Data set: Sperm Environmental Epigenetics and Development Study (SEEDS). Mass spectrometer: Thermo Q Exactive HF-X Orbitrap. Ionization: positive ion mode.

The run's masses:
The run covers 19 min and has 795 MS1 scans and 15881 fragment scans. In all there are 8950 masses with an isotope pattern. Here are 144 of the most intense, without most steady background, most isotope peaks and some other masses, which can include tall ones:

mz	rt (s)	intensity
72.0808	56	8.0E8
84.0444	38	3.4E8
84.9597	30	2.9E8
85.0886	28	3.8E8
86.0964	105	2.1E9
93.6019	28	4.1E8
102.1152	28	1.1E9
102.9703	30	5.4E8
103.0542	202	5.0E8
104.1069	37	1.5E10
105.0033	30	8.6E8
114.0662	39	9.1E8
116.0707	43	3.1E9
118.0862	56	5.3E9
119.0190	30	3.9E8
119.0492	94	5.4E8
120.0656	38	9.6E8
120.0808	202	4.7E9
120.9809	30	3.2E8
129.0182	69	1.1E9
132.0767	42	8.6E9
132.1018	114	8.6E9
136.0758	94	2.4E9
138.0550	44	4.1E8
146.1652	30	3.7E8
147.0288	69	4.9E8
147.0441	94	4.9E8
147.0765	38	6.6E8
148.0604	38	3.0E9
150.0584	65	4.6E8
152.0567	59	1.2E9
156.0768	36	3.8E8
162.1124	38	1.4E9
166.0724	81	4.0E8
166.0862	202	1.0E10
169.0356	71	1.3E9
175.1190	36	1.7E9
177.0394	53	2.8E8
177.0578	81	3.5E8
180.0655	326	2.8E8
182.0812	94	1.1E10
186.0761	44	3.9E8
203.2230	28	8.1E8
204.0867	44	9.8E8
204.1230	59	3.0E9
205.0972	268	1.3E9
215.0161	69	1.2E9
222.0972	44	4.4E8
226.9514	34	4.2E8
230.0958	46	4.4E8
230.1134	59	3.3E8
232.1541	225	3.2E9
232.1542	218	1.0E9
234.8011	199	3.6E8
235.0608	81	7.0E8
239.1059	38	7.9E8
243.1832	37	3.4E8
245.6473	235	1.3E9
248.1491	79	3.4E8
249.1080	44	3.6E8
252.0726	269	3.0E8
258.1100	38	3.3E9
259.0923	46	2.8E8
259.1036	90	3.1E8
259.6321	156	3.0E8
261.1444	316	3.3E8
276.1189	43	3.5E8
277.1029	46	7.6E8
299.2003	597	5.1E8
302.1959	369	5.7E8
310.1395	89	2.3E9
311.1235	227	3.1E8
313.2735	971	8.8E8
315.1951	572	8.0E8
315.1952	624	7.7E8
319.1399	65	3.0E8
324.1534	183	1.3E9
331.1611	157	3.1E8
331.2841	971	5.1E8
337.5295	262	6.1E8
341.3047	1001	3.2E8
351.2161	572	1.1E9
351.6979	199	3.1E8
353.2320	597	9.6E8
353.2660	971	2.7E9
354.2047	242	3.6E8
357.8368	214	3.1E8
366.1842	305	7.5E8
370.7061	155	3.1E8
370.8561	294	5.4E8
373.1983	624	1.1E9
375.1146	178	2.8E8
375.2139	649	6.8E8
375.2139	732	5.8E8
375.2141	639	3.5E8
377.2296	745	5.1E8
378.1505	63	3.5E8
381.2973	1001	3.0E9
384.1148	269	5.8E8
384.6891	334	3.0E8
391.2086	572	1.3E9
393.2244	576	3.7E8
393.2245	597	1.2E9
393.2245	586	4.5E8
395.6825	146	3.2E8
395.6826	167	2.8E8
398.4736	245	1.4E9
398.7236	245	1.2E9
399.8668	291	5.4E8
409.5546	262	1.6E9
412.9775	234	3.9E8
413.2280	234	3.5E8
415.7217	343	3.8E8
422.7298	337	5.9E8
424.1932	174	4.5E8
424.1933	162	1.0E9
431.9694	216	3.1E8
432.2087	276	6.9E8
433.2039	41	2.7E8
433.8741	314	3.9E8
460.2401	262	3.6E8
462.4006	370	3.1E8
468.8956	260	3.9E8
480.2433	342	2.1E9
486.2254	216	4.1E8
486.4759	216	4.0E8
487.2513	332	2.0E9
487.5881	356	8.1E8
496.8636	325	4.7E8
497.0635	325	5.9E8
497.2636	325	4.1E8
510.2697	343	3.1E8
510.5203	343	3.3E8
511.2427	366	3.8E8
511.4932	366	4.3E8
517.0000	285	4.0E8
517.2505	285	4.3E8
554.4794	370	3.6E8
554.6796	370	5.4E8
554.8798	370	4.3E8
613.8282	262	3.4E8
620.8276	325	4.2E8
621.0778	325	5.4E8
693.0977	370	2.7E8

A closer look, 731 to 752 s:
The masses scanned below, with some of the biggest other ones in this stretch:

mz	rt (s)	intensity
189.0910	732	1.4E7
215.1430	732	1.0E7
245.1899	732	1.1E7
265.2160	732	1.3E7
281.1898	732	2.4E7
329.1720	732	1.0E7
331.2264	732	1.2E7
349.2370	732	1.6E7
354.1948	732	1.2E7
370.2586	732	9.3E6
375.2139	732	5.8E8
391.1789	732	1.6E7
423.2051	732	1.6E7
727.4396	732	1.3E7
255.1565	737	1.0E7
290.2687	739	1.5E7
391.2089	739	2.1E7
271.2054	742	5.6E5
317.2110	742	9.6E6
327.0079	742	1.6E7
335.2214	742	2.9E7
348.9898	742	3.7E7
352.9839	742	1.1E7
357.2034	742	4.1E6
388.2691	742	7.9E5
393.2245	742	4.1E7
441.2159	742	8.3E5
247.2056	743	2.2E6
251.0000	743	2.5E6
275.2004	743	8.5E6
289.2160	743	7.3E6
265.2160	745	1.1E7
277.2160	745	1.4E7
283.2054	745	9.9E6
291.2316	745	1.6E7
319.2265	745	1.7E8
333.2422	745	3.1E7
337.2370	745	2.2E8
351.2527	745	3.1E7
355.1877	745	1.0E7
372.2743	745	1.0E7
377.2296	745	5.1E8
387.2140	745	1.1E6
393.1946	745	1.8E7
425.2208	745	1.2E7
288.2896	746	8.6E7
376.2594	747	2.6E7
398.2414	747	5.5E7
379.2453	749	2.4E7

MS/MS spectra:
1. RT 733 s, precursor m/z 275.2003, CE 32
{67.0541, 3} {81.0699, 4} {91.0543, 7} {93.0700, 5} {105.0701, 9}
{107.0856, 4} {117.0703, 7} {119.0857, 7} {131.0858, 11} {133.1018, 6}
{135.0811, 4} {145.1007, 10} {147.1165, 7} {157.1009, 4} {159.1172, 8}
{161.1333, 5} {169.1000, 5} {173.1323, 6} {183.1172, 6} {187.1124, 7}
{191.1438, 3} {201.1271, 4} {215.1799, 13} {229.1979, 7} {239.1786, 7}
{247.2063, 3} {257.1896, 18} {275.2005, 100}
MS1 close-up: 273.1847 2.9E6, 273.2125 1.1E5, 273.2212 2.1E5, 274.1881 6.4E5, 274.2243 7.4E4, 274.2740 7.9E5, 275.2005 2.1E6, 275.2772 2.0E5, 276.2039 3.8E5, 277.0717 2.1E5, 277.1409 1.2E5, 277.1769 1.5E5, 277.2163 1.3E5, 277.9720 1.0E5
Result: Composition C18H27O2+; not identified further. (p = 1.00).
Fragment ions: 67.0541 = C5H7+ | 81.0699 = C6H9+ (C12H18O2 lost) | 91.0543 = C7H7+ (C11H20O2 lost) | 93.0700 = C7H9+ (C11H18O2 lost) | 105.0701 = C8H9+ (C10H18O2 lost) | 107.0856 = C8H11+ (C10H16O2 lost) | 117.0703 = C9H9+ (C9H18O2 lost) | 119.0857 = C9H11+ (C9H16O2 lost) | 131.0858 = C10H11+ (C8H16O2 lost) | 133.1018 = C10H13+ (C8H14O2 lost) | 135.0811 = C9H11O+ (C9H16O lost) | 145.1007 = C11H13+ (C7H14O2 lost) | 147.1165 = C11H15+ (C7H12O2 lost) | 157.1009 = C12H13+ (C6H14O2 lost) | 159.1172 = C12H15+ (C6H12O2 lost) | 161.1333 = C12H17+ (C6H10O2 lost) | 173.1323 = C13H17+ (C5H10O2 lost) | 187.1124 = C13H15O+ (C5H12O lost) | 191.1438 = C13H19O+ (C5H8O lost) | 201.1271 = C14H17O+ (C4H10O lost) | 215.1799 = C16H23+ (C2H4O2 lost) | 247.2063 = C17H27O+ (CO lost) | 257.1896 = C18H25O+ (H2O lost) | 275.2005 = precursor

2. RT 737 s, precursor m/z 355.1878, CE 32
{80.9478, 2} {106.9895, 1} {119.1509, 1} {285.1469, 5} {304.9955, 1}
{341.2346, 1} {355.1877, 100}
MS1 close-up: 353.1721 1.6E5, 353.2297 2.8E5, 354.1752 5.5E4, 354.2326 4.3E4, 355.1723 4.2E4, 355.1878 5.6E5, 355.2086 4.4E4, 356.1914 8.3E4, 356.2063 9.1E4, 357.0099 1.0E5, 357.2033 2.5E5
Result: Tentative composition C20H28NaO4+.

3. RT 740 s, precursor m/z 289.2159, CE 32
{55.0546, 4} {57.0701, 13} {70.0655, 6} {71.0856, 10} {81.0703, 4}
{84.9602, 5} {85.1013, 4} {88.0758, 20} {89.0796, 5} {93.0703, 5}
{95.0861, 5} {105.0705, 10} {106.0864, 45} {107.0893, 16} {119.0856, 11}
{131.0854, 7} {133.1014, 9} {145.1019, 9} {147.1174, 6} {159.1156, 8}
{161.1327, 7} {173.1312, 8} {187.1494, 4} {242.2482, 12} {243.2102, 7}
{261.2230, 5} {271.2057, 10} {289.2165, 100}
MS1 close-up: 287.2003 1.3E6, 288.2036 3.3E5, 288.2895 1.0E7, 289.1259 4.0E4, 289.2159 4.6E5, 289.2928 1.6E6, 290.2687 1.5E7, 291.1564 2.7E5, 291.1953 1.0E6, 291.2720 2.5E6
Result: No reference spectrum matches. No formula scored well. Fragments with one fitting formula: 161.1327 C12H17+, 147.1174 C11H15+, 133.1014 C10H13+, 131.0854 C10H11+, 119.0856 C9H11+, 105.0705 C8H9+, 95.0861 C7H11+, 93.0703 C7H9+, 88.0758 C4H10NO+, 85.1013 C6H13+, 81.0703 C6H9+, 71.0856 C5H11+, 70.0655 C4H8N+, 57.0701 C4H9+, 55.0546 C4H7+. The spectrum may be mixed.

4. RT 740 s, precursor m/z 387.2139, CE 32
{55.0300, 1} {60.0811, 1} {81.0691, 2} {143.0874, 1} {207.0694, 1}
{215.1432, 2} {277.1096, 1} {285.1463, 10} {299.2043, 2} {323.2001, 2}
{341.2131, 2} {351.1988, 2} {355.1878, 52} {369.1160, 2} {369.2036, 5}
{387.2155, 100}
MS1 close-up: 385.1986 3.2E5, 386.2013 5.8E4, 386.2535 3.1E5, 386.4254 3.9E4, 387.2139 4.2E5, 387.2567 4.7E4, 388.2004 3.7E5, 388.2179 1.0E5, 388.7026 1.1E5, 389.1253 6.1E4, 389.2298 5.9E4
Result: Likely formula C21H32O5 ([M+Na]+, ion C21H32NaO5+). (p = 0.87).
Fragment ions: 215.1432 = C15H19O+ (C6H13NaO4 lost) | 285.1463 = C16H22NaO3+ (C5H10O2 lost) | 355.1878 = C20H28NaO4+ (CH4O lost) | 369.2036 = C21H30NaO4+ (H2O lost) | 387.2155 = precursor

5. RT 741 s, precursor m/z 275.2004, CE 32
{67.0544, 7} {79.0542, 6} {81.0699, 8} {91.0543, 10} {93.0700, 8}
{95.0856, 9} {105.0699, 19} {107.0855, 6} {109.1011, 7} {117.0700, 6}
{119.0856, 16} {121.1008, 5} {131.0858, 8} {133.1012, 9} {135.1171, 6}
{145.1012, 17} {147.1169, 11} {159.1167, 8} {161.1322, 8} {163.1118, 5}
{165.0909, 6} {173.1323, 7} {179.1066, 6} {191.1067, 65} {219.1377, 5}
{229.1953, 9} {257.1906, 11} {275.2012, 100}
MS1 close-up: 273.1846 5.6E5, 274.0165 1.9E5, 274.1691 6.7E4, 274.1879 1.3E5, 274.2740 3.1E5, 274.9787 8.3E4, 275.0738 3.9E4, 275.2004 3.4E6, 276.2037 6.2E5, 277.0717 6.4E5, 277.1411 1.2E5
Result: Composition C18H27O2+; not identified further. (p = 1.00).
Fragment ions: 67.0544 = C5H7+ | 79.0542 = C6H7+ (C12H20O2 lost) | 81.0699 = C6H9+ (C12H18O2 lost) | 91.0543 = C7H7+ (C11H20O2 lost) | 93.0700 = C7H9+ (C11H18O2 lost) | 95.0856 = C7H11+ (C11H16O2 lost) | 105.0699 = C8H9+ (C10H18O2 lost) | 107.0855 = C8H11+ (C10H16O2 lost) | 109.1011 = C8H13+ (C10H14O2 lost) | 117.0700 = C9H9+ (C9H18O2 lost) | 119.0856 = C9H11+ (C9H16O2 lost) | 121.1008 = C9H13+ (C9H14O2 lost) | 131.0858 = C10H11+ (C8H16O2 lost) | 133.1012 = C10H13+ (C8H14O2 lost) | 135.1171 = C10H15+ (C8H12O2 lost) | 145.1012 = C11H13+ (C7H14O2 lost) | 147.1169 = C11H15+ (C7H12O2 lost) | 159.1167 = C12H15+ (C6H12O2 lost) | 161.1322 = C12H17+ (C6H10O2 lost) | 163.1118 = C11H15O+ (C7H12O lost) | 165.0909 = C10H13O2+ (C8H14 lost) | 173.1323 = C13H17+ (C5H10O2 lost) | 179.1066 = C11H15O2+ (C7H12 lost) | 191.1067 = C12H15O2+ (C6H12 lost) | 219.1377 = C14H19O2+ (C4H8 lost) | 229.1953 = C17H25+ (CH2O2 lost) | 257.1906 = C18H25O+ (H2O lost) | 275.2012 = precursor

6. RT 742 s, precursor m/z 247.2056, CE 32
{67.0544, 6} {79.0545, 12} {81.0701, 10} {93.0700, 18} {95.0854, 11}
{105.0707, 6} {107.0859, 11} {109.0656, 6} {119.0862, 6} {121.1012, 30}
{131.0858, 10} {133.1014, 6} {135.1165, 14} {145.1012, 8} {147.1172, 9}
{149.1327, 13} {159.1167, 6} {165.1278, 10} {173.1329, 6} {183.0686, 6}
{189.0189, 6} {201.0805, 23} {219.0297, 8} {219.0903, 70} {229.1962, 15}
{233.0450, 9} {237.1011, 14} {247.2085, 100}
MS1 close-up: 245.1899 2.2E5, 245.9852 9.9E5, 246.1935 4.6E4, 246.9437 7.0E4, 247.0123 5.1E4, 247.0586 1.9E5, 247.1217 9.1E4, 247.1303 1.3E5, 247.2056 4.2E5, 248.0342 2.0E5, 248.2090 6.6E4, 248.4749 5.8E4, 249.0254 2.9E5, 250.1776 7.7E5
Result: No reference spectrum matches. No formula scored well. Fragments with one fitting formula: 173.1329 C13H17+, 165.1278 C11H17O+, 159.1167 C12H15+, 149.1327 C11H17+, 147.1172 C11H15+, 145.1012 C11H13+, 135.1165 C10H15+, 133.1014 C10H13+, 131.0858 C10H11+, 121.1012 C9H13+, 119.0862 C9H11+, 107.0859 C8H11+, 95.0854 C7H11+, 93.0700 C7H9+, 81.0701 C6H9+, 79.0545 C6H7+, 67.0544 C5H7+. The spectrum may be mixed.

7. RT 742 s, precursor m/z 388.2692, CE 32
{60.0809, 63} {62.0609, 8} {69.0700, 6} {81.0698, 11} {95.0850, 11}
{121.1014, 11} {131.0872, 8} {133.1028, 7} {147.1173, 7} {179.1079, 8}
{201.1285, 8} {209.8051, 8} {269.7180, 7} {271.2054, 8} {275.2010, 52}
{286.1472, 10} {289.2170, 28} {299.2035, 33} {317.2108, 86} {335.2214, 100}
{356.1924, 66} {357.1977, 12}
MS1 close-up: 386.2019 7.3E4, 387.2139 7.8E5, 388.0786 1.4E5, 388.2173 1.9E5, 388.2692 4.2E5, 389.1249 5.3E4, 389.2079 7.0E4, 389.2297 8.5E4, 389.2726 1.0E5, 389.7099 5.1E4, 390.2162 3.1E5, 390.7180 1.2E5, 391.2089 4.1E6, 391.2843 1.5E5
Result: Tentative composition C20H38NO6+. (p = 0.51).
Fragment ions: 60.0809 = C3H10N+ | 62.0609 = C2H8NO+ | 69.0700 = C5H9+ | 81.0698 = C6H9+ | 95.0850 = C7H11+ | 121.1014 = C9H13+ | 147.1173 = C11H15+ | 201.1285 = C14H17O+ | 271.2054 = C19H27O+ | 275.2010 = C18H27O2+ | 289.2170 = C19H29O2+ | 317.2108 = C20H29O3+ | 335.2214 = C20H31O4+ (2 H2O + NH3 lost)

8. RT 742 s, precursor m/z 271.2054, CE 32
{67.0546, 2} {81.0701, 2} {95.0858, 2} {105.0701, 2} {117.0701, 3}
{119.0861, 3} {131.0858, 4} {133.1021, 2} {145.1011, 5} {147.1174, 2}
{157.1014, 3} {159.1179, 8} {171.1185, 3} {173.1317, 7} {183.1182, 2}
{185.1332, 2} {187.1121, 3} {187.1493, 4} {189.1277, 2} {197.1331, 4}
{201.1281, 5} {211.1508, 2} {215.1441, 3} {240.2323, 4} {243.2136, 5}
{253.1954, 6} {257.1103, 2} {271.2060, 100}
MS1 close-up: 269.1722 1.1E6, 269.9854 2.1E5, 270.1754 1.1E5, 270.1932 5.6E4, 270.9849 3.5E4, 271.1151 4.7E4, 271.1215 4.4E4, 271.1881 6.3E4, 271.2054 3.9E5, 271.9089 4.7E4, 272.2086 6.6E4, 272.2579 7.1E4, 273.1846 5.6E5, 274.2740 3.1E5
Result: Composition C19H27O+; not identified further. (p = 1.00).
Fragment ions: 67.0546 = C5H7+ | 81.0701 = C6H9+ (C13H18O lost) | 95.0858 = C7H11+ (C12H16O lost) | 105.0701 = C8H9+ (C11H18O lost) | 117.0701 = C9H9+ (C10H18O lost) | 119.0861 = C9H11+ (C10H16O lost) | 131.0858 = C10H11+ (C9H16O lost) | 133.1021 = C10H13+ (C9H14O lost) | 145.1011 = C11H13+ (C8H14O lost) | 147.1174 = C11H15+ (C8H12O lost) | 157.1014 = C12H13+ (C7H14O lost) | 159.1179 = C12H15+ (C7H12O lost) | 173.1317 = C13H17+ (C6H10O lost) | 185.1332 = C14H17+ (C5H10O lost) | 187.1121 = C13H15O+ (C6H12 lost) | 189.1277 = C13H17O+ (C6H10 lost) | 197.1331 = C15H17+ (C4H10O lost) | 201.1281 = C14H17O+ (C5H10 lost) | 215.1441 = C15H19O+ (C4H8 lost) | 253.1954 = C19H25+ (H2O lost) | 271.2060 = precursor

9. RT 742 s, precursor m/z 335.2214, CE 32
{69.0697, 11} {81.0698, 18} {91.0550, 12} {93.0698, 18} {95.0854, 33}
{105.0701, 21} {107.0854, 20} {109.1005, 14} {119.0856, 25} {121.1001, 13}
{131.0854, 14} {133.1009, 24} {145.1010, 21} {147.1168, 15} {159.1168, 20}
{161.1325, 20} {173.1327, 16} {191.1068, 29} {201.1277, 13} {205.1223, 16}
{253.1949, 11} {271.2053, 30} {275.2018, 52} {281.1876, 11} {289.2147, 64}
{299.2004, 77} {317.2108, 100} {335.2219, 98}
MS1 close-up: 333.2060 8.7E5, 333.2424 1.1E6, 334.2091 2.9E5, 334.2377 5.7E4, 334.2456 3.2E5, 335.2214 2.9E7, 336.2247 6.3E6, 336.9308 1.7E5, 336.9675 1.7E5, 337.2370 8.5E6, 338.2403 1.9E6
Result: Composition C20H31O4+; not identified further. (p = 1.00).
Fragment ions: 69.0697 = C5H9+ | 81.0698 = C6H9+ | 91.0550 = C7H7+ | 93.0698 = C7H9+ | 95.0854 = C7H11+ | 105.0701 = C8H9+ | 107.0854 = C8H11+ | 109.1005 = C8H13+ | 119.0856 = C9H11+ | 131.0854 = C10H11+ | 133.1009 = C10H13+ | 145.1010 = C11H13+ (C9H18O4 lost) | 147.1168 = C11H15+ (C9H16O4 lost) | 159.1168 = C12H15+ (C8H16O4 lost) | 161.1325 = C12H17+ (C8H14O4 lost) | 173.1327 = C13H17+ (C7H14O4 lost) | 191.1068 = C12H15O2+ (C8H16O2 lost) | 201.1277 = C14H17O+ (C6H14O3 lost) | 205.1223 = C13H17O2+ (C7H14O2 lost) | 253.1949 = C19H25+ | 271.2053 = C19H27O+ (CH2O2 + H2O lost) | 299.2004 = C20H27O2+ (2 H2O lost) | 317.2108 = C20H29O3+ (H2O lost) | 335.2219 = precursor

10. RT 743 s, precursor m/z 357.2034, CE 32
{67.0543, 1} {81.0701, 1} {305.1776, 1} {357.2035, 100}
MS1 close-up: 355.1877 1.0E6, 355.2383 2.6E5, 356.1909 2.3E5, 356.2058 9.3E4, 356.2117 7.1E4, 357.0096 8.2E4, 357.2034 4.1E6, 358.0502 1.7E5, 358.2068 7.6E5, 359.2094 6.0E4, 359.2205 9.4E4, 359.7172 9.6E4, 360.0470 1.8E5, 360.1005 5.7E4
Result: Tentative composition C20H30NaO4+. (p = 0.73).
Fragment ions: 67.0543 = C5H7+ | 81.0701 = C6H9+ | 357.2035 = precursor
Possible structures for C20H30O4 [M+Na]+ (probability): CC(C)=CCCC(C)=CCCC(C)=CCC(C(=O)O)=C(C)C(=O)O, p=14% | CC(C)=CCCC(C)=CCCC(C)=CCCC(=CC(=O)O)C(=O)O, p=5% | something else, p=81%

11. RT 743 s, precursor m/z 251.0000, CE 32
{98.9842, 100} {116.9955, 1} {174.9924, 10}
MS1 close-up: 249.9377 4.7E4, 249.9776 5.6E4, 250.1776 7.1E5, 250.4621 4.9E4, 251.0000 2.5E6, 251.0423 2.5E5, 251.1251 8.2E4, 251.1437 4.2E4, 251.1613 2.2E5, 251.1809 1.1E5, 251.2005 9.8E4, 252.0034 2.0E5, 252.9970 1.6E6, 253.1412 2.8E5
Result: Tentatively Bis-(1-chloro-2-propyl) phosphate, CC(CCl)OP(=O)(O)OC(C)CCl (C6H13Cl2O4P, [M+H]+). (p = 0.51). Class: Organic phosphoric acids and derivatives.
Possible structures for C6H13Cl2O4P [M+H]+ (probability): Bis-(1-chloro-2-propyl) phosphate, CC(CCl)OP(=O)(O)OC(C)CCl, p=51% | something else, p=49%

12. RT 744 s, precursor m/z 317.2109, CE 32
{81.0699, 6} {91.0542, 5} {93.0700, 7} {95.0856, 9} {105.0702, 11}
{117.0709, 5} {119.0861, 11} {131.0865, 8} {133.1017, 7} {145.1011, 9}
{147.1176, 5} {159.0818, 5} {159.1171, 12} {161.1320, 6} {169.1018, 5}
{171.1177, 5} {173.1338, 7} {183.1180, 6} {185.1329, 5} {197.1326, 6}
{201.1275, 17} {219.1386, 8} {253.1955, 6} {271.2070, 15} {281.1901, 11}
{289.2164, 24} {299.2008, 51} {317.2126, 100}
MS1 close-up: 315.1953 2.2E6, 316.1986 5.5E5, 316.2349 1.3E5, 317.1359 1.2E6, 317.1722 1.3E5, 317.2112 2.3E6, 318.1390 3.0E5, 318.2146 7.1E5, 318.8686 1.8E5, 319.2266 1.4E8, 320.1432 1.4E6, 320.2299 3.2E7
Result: Composition C20H29O3+; not identified further. (p = 1.00).
Fragment ions: 81.0699 = C6H9+ | 91.0542 = C7H7+ | 93.0700 = C7H9+ | 95.0856 = C7H11+ | 105.0702 = C8H9+ | 117.0709 = C9H9+ | 119.0861 = C9H11+ (C11H18O3 lost) | 131.0865 = C10H11+ (C10H18O3 lost) | 133.1017 = C10H13+ (C10H16O3 lost) | 145.1011 = C11H13+ (C9H16O3 lost) | 147.1176 = C11H15+ (C9H14O3 lost) | 159.1171 = C12H15+ (C8H14O3 lost) | 161.1320 = C12H17+ (C8H12O3 lost) | 169.1018 = C13H13+ (C7H16O3 lost) | 171.1177 = C13H15+ (C7H14O3 lost) | 185.1329 = C14H17+ (C6H12O3 lost) | 197.1326 = C15H17+ (C5H12O3 lost) | 201.1275 = C14H17O+ (C6H12O2 lost) | 219.1386 = C14H19O2+ (C6H10O lost) | 253.1955 = C19H25+ (CH2O2 + H2O lost) | 281.1901 = C20H25O+ (2 H2O lost) | 289.2164 = C19H29O2+ (CO lost) | 299.2008 = C20H27O2+ (H2O lost) | 317.2126 = precursor

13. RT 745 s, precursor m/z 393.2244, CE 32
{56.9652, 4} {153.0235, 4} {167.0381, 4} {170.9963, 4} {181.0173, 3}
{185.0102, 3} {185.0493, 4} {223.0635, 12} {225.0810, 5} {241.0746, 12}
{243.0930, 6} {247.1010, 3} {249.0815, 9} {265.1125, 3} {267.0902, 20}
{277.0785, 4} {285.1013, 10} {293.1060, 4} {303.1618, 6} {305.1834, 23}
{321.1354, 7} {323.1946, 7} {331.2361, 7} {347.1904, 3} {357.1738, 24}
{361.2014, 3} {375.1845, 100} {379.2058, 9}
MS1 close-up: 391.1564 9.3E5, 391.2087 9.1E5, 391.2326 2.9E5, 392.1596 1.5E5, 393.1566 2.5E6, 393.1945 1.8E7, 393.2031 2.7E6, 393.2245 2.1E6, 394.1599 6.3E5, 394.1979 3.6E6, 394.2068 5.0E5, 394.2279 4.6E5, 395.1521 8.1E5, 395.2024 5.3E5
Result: Tentative composition C20H34NaO6+. This scan alone may not settle the call. Much of the strong signal is not assigned to this ion. The spectrum may be mixed.

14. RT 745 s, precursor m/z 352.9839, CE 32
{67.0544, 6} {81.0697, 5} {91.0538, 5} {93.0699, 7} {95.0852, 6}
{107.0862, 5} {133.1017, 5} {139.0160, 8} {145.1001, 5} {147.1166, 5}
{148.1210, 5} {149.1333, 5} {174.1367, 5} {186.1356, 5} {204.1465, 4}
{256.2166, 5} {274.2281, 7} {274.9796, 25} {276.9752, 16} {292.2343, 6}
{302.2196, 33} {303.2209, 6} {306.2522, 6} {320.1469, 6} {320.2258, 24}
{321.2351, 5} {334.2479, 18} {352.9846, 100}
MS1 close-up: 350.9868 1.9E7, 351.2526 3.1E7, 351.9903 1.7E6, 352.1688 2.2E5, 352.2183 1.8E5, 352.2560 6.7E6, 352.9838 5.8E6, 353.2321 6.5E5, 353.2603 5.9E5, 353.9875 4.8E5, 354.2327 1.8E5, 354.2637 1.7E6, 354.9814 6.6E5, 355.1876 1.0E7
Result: Reads as inorganic or metal-containing ion. This scan alone may not settle the call. (p = 0.78) The spectrum may be mixed.

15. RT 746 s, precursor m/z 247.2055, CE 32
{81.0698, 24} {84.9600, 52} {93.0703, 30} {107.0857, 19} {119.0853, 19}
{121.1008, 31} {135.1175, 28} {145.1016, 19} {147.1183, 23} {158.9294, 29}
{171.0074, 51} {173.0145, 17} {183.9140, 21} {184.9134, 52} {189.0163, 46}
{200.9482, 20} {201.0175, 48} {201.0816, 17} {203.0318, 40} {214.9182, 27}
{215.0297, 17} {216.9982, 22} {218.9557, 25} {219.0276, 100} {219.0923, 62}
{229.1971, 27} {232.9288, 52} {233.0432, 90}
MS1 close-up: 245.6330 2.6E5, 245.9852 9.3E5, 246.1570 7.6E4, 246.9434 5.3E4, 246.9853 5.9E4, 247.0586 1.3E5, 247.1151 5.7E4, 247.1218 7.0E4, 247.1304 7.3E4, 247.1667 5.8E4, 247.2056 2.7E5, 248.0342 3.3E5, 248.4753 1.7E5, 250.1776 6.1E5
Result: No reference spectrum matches. No formula scored well. Fragments with one fitting formula: 145.1016 C11H13+, 135.1175 C10H15+, 121.1008 C9H13+, 119.0853 C9H11+, 107.0857 C8H11+, 93.0703 C7H9+, 81.0698 C6H9+. The spectrum may be mixed.

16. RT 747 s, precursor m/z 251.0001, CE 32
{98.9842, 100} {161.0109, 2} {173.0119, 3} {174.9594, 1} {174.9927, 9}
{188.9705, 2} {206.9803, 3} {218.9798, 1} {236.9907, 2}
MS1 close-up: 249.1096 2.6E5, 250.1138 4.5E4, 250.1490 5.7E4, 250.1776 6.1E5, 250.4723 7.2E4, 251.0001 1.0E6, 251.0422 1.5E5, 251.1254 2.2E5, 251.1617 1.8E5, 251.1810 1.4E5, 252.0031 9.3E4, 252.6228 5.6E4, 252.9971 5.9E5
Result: Likely formula C6H13Cl2O4P ([M+H]+, ion C6H14Cl2O4P+). (p = 0.89). Class: Organic phosphoric acids and derivatives. This scan alone may not settle the call.
Possible structures for C6H13Cl2O4P [M+H]+ (probability): Bis-(1-chloro-2-propyl) phosphate, CC(CCl)OP(=O)(O)OC(C)CCl, p=39% | something else, p=61%

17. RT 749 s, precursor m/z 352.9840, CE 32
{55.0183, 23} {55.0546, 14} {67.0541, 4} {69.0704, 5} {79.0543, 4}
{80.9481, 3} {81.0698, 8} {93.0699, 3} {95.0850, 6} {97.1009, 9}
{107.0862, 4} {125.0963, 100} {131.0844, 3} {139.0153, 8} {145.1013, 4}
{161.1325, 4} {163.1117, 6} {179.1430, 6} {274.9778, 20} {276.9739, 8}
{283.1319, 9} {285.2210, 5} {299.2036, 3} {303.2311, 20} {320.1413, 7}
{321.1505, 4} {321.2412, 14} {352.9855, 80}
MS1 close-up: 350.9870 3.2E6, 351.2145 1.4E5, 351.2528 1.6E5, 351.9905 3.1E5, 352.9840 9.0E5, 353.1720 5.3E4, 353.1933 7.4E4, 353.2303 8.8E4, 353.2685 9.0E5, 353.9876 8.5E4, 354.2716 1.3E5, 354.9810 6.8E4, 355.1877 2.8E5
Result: Reads as inorganic or metal-containing ion. This scan alone may not settle the call. (p = 0.78) The spectrum may be mixed.

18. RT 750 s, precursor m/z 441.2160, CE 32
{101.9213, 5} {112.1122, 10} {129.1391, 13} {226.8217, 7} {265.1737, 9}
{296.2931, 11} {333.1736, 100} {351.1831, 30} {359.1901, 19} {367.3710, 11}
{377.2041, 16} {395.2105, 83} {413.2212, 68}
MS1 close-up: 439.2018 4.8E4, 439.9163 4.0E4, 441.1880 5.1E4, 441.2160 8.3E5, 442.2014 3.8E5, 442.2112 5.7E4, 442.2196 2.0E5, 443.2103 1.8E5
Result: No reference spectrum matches. Ranked ion formulas (unconfirmed): C20H33N4O5S+, score 0.21. Mass differences fit CO to 413.2212, CH2O2 to 395.2105. Fragments with one fitting formula: 129.1391 C7H17N2+, 112.1122 C7H14N+.

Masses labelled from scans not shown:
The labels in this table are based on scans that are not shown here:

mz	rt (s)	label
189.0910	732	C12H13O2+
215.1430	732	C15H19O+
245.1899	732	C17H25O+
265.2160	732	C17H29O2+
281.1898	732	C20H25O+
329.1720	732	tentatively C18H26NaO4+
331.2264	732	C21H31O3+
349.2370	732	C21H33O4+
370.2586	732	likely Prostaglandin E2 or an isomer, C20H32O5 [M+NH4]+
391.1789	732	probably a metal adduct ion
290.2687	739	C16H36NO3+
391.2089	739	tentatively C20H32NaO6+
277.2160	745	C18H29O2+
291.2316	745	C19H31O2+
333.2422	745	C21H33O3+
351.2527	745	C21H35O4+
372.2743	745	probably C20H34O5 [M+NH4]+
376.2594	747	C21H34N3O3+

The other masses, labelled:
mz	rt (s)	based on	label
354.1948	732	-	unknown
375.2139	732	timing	probably [M+Na]+ of the molecule that gives 370.2586 (likely Prostaglandin E2 or an isomer)
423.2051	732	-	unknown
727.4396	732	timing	probably [2M+Na]+ of the molecule that gives 370.2586 (likely Prostaglandin E2 or an isomer)
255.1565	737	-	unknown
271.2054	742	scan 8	C19H27O+
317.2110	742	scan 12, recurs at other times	C20H29O3+ (perhaps background, or a peak's tail)
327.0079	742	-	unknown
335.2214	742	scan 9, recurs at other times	C20H31O4+ (perhaps background, or a peak's tail)
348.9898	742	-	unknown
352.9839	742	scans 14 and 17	probably an inorganic or metal-containing ion
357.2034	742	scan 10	tentatively C20H30NaO4+
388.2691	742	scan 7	tentatively C20H38NO6+
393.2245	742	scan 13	tentatively C20H34NaO6+ (the spectrum may be mixed)
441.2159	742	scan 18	unknown
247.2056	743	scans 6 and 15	unknown
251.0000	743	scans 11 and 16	tentatively Bis-(1-chloro-2-propyl) phosphate, C6H13Cl2O4P [M+H]+, usually a lab contaminant
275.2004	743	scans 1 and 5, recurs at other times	C18H27O2+ (perhaps background, or a peak's tail)
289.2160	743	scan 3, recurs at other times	unknown (perhaps background, or a peak's tail)
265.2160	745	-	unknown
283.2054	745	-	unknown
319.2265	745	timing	probably [M+H-2H2O]+ of the molecule that gives 372.2743 (C20H34O5)
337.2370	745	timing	probably [M+H-H2O]+ of the molecule that gives 372.2743 (C20H34O5)
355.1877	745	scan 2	tentatively C20H28NaO4+
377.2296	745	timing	probably [M+Na]+ of the molecule that gives 372.2743 (C20H34O5)
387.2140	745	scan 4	probably C21H32O5 [M+Na]+
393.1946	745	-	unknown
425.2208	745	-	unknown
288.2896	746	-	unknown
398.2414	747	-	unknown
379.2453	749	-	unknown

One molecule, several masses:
- At 732 s, 3 masses probably come from one molecule, likely Prostaglandin E2 or an isomer (C20H32O5): 370.2586 [M+NH4]+, 375.2139 [M+Na]+ and 727.4396 [2M+Na]+.
- At 745 s, 4 masses probably come from one molecule, C20H34O5: 372.2743 [M+NH4]+, 377.2296 [M+Na]+, 337.2370 [M+H-H2O]+ and 319.2265 [M+H-2H2O]+.